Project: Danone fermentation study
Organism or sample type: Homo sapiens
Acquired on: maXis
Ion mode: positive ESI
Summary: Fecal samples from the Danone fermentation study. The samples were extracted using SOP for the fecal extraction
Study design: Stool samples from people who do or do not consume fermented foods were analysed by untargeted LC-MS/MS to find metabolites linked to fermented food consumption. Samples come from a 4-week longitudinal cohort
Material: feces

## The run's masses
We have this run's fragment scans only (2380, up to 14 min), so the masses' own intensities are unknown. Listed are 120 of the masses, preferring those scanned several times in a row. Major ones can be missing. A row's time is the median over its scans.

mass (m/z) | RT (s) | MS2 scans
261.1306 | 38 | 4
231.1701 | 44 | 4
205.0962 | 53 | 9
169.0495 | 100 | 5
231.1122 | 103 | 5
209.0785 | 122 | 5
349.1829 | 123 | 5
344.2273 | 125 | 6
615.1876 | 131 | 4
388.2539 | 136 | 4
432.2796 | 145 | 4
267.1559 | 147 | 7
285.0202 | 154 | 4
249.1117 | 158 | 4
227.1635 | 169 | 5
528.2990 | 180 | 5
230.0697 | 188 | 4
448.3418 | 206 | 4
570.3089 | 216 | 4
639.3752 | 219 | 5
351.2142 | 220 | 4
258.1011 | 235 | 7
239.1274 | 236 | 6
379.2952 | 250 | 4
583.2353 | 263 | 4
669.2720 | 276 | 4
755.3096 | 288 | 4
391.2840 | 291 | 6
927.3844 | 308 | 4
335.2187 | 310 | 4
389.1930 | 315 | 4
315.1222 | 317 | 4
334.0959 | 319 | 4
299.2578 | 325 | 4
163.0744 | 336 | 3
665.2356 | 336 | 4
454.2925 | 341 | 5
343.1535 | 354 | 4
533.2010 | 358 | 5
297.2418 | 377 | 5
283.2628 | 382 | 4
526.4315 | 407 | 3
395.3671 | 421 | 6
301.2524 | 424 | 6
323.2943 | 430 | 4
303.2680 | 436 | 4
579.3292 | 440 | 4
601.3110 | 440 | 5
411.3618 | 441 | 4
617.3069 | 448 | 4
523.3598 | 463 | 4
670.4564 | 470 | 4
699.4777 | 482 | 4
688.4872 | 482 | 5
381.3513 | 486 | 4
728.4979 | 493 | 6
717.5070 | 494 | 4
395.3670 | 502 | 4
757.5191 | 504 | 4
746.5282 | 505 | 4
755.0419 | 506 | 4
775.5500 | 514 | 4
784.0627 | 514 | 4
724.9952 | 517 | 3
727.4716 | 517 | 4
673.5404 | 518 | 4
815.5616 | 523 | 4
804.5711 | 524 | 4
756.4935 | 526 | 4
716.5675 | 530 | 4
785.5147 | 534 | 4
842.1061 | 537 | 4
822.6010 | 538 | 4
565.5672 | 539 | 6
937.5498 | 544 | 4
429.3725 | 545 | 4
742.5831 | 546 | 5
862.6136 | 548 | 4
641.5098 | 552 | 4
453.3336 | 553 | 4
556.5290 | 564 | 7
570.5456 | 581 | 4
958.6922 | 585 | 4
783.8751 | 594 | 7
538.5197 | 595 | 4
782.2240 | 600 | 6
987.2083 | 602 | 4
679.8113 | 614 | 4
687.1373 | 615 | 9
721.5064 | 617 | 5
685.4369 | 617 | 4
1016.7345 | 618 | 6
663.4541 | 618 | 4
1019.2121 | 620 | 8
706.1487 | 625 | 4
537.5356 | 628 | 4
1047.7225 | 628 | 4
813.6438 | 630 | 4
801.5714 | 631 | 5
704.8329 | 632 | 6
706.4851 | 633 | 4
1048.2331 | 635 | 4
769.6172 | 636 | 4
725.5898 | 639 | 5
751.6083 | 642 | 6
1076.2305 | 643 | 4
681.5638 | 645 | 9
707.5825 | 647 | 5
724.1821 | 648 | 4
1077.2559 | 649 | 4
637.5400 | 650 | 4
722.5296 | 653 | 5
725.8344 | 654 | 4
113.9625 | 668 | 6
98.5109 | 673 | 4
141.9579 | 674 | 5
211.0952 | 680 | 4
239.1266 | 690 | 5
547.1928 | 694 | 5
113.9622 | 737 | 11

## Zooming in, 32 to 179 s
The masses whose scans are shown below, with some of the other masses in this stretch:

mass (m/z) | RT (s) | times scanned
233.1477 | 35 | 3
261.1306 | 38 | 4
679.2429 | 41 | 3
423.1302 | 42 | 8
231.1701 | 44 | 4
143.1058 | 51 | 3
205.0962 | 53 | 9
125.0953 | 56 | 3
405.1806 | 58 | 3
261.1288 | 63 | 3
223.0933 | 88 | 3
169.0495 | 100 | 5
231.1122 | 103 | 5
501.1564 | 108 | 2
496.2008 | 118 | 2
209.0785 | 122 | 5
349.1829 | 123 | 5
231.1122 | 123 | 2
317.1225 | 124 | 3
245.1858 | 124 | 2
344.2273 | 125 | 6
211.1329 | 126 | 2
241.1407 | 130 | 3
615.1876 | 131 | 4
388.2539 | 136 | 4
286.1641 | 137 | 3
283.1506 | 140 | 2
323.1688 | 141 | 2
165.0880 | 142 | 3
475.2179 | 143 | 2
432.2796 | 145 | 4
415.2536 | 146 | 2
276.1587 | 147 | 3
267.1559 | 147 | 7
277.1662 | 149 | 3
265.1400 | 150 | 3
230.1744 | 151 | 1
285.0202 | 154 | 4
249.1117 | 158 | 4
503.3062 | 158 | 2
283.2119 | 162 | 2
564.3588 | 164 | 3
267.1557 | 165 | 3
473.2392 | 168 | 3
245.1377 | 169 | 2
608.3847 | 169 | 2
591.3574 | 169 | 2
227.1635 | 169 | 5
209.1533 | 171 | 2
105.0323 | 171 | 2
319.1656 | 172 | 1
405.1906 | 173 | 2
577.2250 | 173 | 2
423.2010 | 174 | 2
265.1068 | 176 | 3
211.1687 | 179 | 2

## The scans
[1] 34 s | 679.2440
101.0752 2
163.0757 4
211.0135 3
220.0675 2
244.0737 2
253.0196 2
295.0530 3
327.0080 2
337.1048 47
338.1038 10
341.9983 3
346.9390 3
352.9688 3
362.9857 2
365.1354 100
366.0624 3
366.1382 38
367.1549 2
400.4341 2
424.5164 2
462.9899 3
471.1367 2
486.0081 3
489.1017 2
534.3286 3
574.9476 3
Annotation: Ion formula probably C35H35N8O5S+. This scan alone may not settle the call. Confidence 0.69.
Possible structures for C35H34N8O5S [M+H]+ (probability): [C-]#[N+]C(=Cc1cc2c(s1)-c1ccc(N(C)CCOC(=O)NCc3ccc(COc4nc(N)nc5nc[nH]c45)cc3)cc1C2(C)C)C(=O)OC (0.19); COC(=O)C(C#N)=Cc1cc2c(s1)-c1ccc(N(C)CCOC(=O)NCc3ccc(COc4nc(N)nc5nc[nH]c45)cc3)cc1C2(C)C (0.08); other (0.73)

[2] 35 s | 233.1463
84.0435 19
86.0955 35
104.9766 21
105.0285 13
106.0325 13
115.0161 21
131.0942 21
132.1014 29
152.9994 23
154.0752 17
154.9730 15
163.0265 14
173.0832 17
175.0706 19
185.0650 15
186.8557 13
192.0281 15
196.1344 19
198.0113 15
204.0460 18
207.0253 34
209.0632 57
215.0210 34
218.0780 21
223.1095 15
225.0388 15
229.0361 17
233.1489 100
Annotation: No confident match or formula.

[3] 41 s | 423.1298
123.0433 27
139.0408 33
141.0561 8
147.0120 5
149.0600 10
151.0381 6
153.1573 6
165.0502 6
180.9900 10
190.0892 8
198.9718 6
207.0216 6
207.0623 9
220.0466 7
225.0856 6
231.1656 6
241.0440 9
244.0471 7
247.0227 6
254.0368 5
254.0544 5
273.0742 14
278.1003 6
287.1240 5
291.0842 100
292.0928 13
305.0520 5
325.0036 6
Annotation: Likely formula C20H22O10 ([M+H]+, ion C20H23O10+). Confidence 0.75. Likely class: Flavonoids.
Peak formulas, by exact mass: 123.0433 C7H7O2+; 151.0381 C8H7O3+; 247.0227 C12H7O6+ (loss of C8H16O4); 273.0742 C15H13O5+ (loss of C5H10O5); 291.0842 C15H15O6+ (loss of C5H8O4); 292.0928 C15H16O6+•
Possible structures for C20H22O10 [M+H]+ (probability): Oc1ccc(C2Oc3cc(OC4OCC(O)C(O)C4O)cc(O)c3CC2O)cc1O (0.10); OCC1OC(Oc2cc(O)c3c(c2)OC(c2ccc(O)c(O)c2)C(O)C3)C(O)C1O (0.10); other (0.80)

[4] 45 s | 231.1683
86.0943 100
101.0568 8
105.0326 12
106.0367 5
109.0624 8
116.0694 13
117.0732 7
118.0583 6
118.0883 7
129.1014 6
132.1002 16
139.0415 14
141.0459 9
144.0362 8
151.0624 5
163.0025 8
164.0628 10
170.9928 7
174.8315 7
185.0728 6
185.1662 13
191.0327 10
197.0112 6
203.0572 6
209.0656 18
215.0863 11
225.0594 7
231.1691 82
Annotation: Small ions: 129.1014 C6H13N2O+, 116.0694 C5H10NO2+.

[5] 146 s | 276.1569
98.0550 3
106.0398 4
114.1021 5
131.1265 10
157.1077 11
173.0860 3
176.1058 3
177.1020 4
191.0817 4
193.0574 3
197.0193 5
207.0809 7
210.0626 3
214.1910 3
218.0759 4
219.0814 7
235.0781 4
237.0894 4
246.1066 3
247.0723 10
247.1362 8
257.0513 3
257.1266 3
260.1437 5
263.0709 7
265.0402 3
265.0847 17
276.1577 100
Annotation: Small ions: 157.1077 C6H13N4O+, 114.1021 C5H12N3+.

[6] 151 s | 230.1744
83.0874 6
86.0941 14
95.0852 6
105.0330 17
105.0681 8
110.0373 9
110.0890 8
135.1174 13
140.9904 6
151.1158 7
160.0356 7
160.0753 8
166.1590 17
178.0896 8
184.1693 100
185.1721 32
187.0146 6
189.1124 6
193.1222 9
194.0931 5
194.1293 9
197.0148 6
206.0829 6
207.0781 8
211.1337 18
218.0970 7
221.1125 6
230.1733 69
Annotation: The ion is C12H24NO3+. Confidence 0.90. Likely class: Carboxylic acids and derivatives.
Peak formulas, by exact mass: 95.0852 C7H11+ (loss of C5H13NO3); 105.0330 C7H5O+; 166.1590 C11H20N+ (loss of CH2O2 + H2O); 184.1693 C11H22NO+ (loss of CH2O2); 230.1733 precursor

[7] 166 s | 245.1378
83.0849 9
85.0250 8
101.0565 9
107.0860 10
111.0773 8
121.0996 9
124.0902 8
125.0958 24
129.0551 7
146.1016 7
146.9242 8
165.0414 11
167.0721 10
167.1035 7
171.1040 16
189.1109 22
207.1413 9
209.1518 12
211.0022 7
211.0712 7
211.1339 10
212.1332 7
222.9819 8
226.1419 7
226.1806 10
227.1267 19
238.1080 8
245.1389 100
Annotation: Mass differences fit H2O to 227.1267, C6H10O5 to 83.0849. Small ions: 125.0958 C8H13O+, 83.0849 C6H11+.

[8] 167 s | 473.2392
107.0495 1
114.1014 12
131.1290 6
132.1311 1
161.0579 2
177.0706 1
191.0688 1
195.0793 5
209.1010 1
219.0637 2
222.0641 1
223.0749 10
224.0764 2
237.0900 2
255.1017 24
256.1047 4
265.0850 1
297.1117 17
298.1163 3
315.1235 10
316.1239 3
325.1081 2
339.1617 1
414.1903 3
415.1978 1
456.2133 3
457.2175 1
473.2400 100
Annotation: Tentative formulas, best first: C24H33N4O6+, score 0.70. The first would be C24H32N4O6 as [M+H]+. Assuming C24H33N4O6+: peaks explained: 414.1903 C23H28NO6+, 297.1117 C18H17O4+, 265.0850 C17H13O3+, 237.0900 C16H13O2+, 223.0749 C15H11O2+, 219.0637 C12H11O4+, 209.1010 C8H17O6+, 195.0793 C14H11O+, 191.0688 C11H11O3+, 161.0579 C10H9O2+, 131.1290 C5H15N4+, 114.1014 C5H12N3+, 107.0495 C7H7O+.

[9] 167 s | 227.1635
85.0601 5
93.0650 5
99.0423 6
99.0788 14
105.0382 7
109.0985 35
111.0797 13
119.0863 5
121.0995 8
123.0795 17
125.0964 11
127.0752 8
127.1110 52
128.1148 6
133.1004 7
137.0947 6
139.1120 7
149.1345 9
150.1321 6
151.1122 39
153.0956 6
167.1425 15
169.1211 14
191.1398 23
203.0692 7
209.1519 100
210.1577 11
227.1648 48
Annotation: Likely formula C13H22O3 ([M+H]+, ion C13H23O3+). This scan alone may not settle the call. Confidence 0.90.
Peak formulas, by exact mass: 111.0797 C7H11O+ (loss of C6H12O2); 121.0995 C9H13+ (loss of C4H10O3); 123.0795 C8H11O+ (loss of C5H12O2); 127.0752 C7H11O2+ (loss of C6H12O); 127.1110 C8H15O+ (loss of C5H8O2); 133.1004 C10H13+; 137.0947 C9H13O+ (loss of C4H10O2); 167.1425 C11H19O+ (loss of C2H4O2); 169.1211 C10H17O2+ (loss of C3H6O); 209.1519 C13H21O2+ (loss of H2O); 227.1648 precursor

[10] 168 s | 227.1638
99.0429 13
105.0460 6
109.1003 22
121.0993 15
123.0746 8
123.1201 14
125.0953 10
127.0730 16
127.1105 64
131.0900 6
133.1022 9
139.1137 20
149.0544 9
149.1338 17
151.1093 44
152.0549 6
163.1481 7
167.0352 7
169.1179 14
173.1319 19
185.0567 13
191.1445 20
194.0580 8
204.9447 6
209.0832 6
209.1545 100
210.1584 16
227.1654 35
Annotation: Likely formula C13H22O3 ([M+H]+, ion C13H23O3+).

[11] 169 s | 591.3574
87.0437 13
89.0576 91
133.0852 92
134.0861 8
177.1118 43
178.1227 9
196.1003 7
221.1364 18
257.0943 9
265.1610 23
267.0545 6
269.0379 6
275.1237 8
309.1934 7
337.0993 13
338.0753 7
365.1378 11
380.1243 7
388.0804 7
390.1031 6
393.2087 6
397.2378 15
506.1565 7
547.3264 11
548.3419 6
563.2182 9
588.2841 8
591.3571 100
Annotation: [M+H]+ of C26H54O14, probably HO-PEG13-OH, OCCOCCOCCOCCOCCOCCOCCOCCOCCOCCOCCOCCOCCO. Confidence 0.85. Likely class: Organooxygen compounds.
Peak formulas, by exact mass: 87.0437 C4H7O2+; 133.0852 C6H13O3+ (*CCOCCOCCO); 177.1118 C8H17O4+ (*CCOCCOCCOCCO); 221.1364 C10H21O5+ (*CCOCCOCCOCCOCCO); 257.0943 C19H13O+; 591.3571 precursor
Possible structures for C26H54O14 [M+H]+ (probability): HO-PEG13-OH, OCCOCCOCCOCCOCCOCCOCCOCCOCCOCCOCCOCCOCCO (0.85); other (0.15)

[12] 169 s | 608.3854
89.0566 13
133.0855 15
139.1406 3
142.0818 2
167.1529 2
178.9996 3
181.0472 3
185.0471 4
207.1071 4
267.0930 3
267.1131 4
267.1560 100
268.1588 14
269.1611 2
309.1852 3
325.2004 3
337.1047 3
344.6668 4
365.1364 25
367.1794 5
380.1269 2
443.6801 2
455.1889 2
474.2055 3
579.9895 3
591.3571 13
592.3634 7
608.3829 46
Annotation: Appears at about the same time as scan 11, and together they fit one molecule, C26H54O14, as [M+H]+ there and [M+NH4]+ here. That would make the ion C26H58NO14+.

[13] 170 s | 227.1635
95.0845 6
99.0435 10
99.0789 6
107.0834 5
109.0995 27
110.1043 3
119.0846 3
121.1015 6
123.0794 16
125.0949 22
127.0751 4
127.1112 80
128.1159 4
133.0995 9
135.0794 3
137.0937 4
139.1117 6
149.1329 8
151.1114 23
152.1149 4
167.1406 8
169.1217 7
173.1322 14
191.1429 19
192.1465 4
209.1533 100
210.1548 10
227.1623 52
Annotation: Likely formula C13H22O3 ([M+H]+, ion C13H23O3+). Confidence 0.89.
Peak formulas, by exact mass: 95.0845 C7H11+ (loss of C6H12O3); 99.0435 C5H7O2+ (loss of C8H16O); 99.0789 C6H11O+ (loss of C7H12O2); 123.0794 C8H11O+ (loss of C5H12O2); 125.0949 C8H13O+ (loss of C5H10O2); 127.1112 C8H15O+ (loss of C5H8O2); 133.0995 C10H13+; 139.1117 C9H15O+ (loss of C4H8O2); 151.1114 C10H15O+ (loss of C3H8O2); 169.1217 C10H17O2+ (loss of C3H6O); 173.1322 C13H17+ (loss of 3 H2O); 191.1429 C13H19O+ (loss of 2 H2O); 209.1533 C13H21O2+ (loss of H2O); 227.1623 precursor
Possible structures for C13H22O3 [M+H]+ (probability): 6,6-dimethyl-2,5,10-undecanetrione, CC(=O)CCCC(C)(C)C(=O)CCC(C)=O (0.19); other (0.81)

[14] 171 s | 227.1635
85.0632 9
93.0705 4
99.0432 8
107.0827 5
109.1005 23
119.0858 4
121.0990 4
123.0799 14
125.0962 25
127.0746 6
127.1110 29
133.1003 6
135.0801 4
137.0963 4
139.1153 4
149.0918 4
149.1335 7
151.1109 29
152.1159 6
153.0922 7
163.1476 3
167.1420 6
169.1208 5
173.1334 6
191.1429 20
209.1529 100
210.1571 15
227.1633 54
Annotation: Likely formula C13H22O3 ([M+H]+, ion C13H23O3+). Confidence 0.88.
Peak formulas, by exact mass: 99.0432 C5H7O2+ (loss of C8H16O); 109.1005 C8H13+ (loss of C5H10O3); 119.0858 C9H11+; 123.0799 C8H11O+ (loss of C5H12O2); 125.0962 C8H13O+ (loss of C5H10O2); 127.0746 C7H11O2+ (loss of C6H12O); 127.1110 C8H15O+ (loss of C5H8O2); 133.1003 C10H13+; 151.1109 C10H15O+ (loss of C3H8O2); 167.1420 C11H19O+ (loss of C2H4O2); 169.1208 C10H17O2+ (loss of C3H6O); 191.1429 C13H19O+ (loss of 2 H2O); 209.1529 C13H21O2+ (loss of H2O); 227.1633 precursor
Possible structures for C13H22O3 [M+H]+ (probability): 6,6-dimethyl-2,5,10-undecanetrione, CC(=O)CCCC(C)(C)C(=O)CCC(C)=O (0.19); other (0.81)

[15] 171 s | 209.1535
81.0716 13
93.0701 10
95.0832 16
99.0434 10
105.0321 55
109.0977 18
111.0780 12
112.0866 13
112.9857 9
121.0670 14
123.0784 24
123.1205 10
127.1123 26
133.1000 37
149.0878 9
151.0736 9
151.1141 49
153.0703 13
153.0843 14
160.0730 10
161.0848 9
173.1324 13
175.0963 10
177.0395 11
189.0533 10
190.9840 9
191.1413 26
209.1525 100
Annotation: Appears at about the same time as scan 9, and together they fit one molecule, C13H22O3, as [M+H]+ there and [M+H-H2O]+ here. So this ion is probably C13H21O2+.

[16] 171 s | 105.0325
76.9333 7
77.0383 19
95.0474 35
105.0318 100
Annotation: Ion formula probably C7H5O+.

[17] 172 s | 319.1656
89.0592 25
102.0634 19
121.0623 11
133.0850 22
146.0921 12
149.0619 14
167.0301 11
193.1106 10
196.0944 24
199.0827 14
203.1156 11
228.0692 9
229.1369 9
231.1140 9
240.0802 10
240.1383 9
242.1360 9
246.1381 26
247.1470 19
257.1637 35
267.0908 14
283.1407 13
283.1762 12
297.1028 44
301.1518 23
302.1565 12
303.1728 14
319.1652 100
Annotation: Ion formula probably C17H23N2O4+. This scan alone may not settle the call.

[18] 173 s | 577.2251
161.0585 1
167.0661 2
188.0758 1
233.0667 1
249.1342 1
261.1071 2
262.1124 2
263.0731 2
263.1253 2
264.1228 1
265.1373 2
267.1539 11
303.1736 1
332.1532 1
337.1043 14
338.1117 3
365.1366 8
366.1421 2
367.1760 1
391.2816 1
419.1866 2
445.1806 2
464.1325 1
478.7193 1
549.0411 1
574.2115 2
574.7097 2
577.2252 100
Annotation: Ion formula probably C27H38NaO12+. This scan alone may not settle the call.

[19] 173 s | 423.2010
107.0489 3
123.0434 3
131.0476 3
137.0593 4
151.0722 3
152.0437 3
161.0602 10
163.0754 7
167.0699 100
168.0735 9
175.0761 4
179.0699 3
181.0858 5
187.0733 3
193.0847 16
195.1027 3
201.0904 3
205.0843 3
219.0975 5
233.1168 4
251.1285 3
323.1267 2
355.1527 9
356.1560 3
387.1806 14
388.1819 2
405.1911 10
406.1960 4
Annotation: Tentatively 5,5'-Dimethoxysecoisolariciresinol, COc1cc(CC(CO)C(CO)Cc2cc(OC)c(O)c(OC)c2)cc(OC)c1O (C22H30O8, [M+H]+). Confidence 0.58. Likely class: Dibenzylbutane lignans.
Peak formulas, by exact mass: 163.0754 C10H11O2+; 167.0699 C9H11O3+; 181.0858 C10H13O3+; 193.0847 C11H13O3+; 233.1168 C14H17O3+ (loss of C8H14O5); 355.1527 C21H23O5+
Possible structures for C22H30O8 [M+H]+ (probability): 5,5'-Dimethoxysecoisolariciresinol, COc1cc(CC(CO)C(CO)Cc2cc(OC)c(O)c(OC)c2)cc(OC)c1O (0.58); other (0.42)

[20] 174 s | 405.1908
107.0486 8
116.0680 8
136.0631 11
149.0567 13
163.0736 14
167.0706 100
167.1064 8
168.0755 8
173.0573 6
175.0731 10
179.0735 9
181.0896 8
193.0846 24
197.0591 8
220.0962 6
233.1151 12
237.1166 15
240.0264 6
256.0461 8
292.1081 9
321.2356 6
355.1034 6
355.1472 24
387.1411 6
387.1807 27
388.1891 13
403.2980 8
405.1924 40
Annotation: Elutes with scan 19, and the two masses fit one molecule, C22H30O8, as [M+H]+ there and [M+H-H2O]+ here. That would make the ion C22H29O7+.

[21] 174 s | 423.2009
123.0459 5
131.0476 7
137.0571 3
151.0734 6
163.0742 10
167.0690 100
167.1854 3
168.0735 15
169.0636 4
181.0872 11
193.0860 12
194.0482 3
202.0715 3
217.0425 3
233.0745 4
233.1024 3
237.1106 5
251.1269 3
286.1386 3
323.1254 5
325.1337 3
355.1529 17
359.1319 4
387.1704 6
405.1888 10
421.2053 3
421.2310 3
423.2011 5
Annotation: Likely formula C22H30O8 ([M+H]+, ion C22H31O8+). Confidence 0.94.
Peak formulas, by exact mass: 131.0476 C9H7O+; 163.0742 C10H11O2+; 167.0690 C9H11O3+; 237.1106 C13H17O4+ (loss of C9H14O4); 323.1254 C20H19O4+; 355.1529 C21H23O5+; 405.1888 C22H29O7+ (loss of H2O); 423.2011 precursor
Possible structures for C22H30O8 [M+H]+ (probability): 5,5'-Dimethoxysecoisolariciresinol, COc1cc(CC(CO)C(CO)Cc2cc(OC)c(O)c(OC)c2)cc(OC)c1O (0.53); COc1cc(CC(O)C(O)CC(O)CCc2cc(OC)c(O)c(OC)c2)ccc1O (0.04); other (0.43)

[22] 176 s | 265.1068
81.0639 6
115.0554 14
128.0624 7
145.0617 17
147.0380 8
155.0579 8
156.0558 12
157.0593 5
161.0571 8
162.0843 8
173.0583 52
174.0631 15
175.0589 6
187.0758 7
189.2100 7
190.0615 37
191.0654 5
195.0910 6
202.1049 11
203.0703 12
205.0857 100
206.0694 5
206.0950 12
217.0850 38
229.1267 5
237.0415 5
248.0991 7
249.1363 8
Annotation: The ion is C14H17O5+. This scan alone may not settle the call. Confidence 0.94.
Peak formulas, by exact mass: 156.0558 C11H8O+•; 173.0583 C11H9O2+ (loss of C3H8O3); 175.0589 C7H11O5+ (loss of C7H6); 190.0615 C11H10O3+•; 205.0857 C12H13O3+ (loss of C2H4O2); 217.0850 C13H13O3+ (loss of CH4O2)

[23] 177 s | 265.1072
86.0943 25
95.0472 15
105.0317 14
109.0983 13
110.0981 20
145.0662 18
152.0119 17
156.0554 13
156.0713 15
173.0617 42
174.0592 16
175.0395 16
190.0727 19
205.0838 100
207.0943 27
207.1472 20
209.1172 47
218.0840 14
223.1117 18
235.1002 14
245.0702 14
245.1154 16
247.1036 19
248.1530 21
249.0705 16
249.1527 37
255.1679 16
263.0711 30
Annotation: Ion formula probably C14H17O5+.

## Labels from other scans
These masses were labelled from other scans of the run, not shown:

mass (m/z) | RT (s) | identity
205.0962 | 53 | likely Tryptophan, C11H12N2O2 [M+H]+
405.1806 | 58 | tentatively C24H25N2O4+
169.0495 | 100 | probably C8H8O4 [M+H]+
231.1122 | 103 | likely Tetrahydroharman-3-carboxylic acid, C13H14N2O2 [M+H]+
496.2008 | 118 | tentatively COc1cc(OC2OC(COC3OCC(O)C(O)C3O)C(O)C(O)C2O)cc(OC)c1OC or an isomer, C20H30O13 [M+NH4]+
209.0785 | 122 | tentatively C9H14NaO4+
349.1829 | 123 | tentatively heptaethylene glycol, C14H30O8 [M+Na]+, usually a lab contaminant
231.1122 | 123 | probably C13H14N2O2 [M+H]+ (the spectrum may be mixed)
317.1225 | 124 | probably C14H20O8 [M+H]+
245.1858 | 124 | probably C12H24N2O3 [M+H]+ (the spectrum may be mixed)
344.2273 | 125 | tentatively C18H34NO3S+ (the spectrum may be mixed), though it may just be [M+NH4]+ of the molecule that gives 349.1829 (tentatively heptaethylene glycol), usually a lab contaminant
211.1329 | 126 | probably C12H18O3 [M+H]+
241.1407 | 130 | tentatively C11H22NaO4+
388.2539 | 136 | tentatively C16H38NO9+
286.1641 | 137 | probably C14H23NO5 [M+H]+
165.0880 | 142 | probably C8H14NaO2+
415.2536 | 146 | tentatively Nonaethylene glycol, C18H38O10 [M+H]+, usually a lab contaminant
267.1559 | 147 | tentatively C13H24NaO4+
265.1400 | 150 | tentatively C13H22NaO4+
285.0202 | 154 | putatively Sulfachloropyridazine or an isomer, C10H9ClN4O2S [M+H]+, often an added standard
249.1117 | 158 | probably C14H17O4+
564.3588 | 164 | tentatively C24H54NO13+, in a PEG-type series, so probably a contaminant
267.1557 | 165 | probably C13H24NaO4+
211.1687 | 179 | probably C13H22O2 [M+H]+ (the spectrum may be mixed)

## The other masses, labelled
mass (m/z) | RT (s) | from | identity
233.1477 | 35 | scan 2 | unlabelled
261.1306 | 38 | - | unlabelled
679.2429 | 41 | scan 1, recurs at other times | tentatively C35H35N8O5S+ (perhaps background, or a peak's tail)
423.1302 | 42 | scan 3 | probably C20H22O10 [M+H]+
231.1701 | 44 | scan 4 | unlabelled
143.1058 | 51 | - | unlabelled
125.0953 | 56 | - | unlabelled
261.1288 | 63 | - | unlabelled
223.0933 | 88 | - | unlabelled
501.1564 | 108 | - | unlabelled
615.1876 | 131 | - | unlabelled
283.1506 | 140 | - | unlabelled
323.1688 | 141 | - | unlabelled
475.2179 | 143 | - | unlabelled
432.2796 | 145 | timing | probably [M+NH4]+ of the molecule that gives 415.2536 (tentatively Nonaethylene glycol), usually a lab contaminant
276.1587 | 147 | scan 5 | unlabelled
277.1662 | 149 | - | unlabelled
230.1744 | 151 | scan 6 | C12H24NO3+
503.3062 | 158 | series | likely an ethoxylated polymer, in a series with steps of C2H4O
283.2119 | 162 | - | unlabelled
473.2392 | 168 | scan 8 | unlabelled
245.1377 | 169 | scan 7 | unlabelled
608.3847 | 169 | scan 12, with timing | probably [M+NH4]+ of the molecule that gives 591.3574 (likely HO-PEG13-OH), usually a lab contaminant
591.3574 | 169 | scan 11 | likely HO-PEG13-OH, C26H54O14 [M+H]+, usually a lab contaminant
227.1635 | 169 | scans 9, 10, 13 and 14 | probably C13H22O3 [M+H]+
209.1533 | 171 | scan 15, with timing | probably [M+H-H2O]+ of the molecule that gives 227.1635 (C13H22O3)
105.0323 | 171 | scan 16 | tentatively C7H5O+
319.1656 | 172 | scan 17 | tentatively C17H23N2O4+
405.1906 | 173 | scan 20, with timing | probably [M+H-H2O]+ of the molecule that gives 423.2010 (tentatively 5,5'-Dimethoxysecoisolariciresinol)
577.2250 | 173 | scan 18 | tentatively C27H38NaO12+
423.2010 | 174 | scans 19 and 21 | tentatively 5,5'-Dimethoxysecoisolariciresinol, C22H30O8 [M+H]+
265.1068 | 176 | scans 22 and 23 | probably C14H17O5+

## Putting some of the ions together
- At 146 s, 2 masses probably come from one molecule, tentatively Nonaethylene glycol (C18H38O10), usually a lab contaminant: 415.2536 [M+H]+ and 432.2796 [M+NH4]+.
- At 169 s, 2 masses probably come from one molecule, likely HO-PEG13-OH (C26H54O14), usually a lab contaminant: 591.3574 [M+H]+ and 608.3847 [M+NH4]+.
- At 169 s, 2 masses probably come from one molecule, C13H22O3: 227.1635 [M+H]+ and 209.1533 [M+H-H2O]+.
- At 174 s, 2 masses probably come from one molecule, tentatively 5,5'-Dimethoxysecoisolariciresinol (C22H30O8): 423.2010 [M+H]+ and 405.1906 [M+H-H2O]+.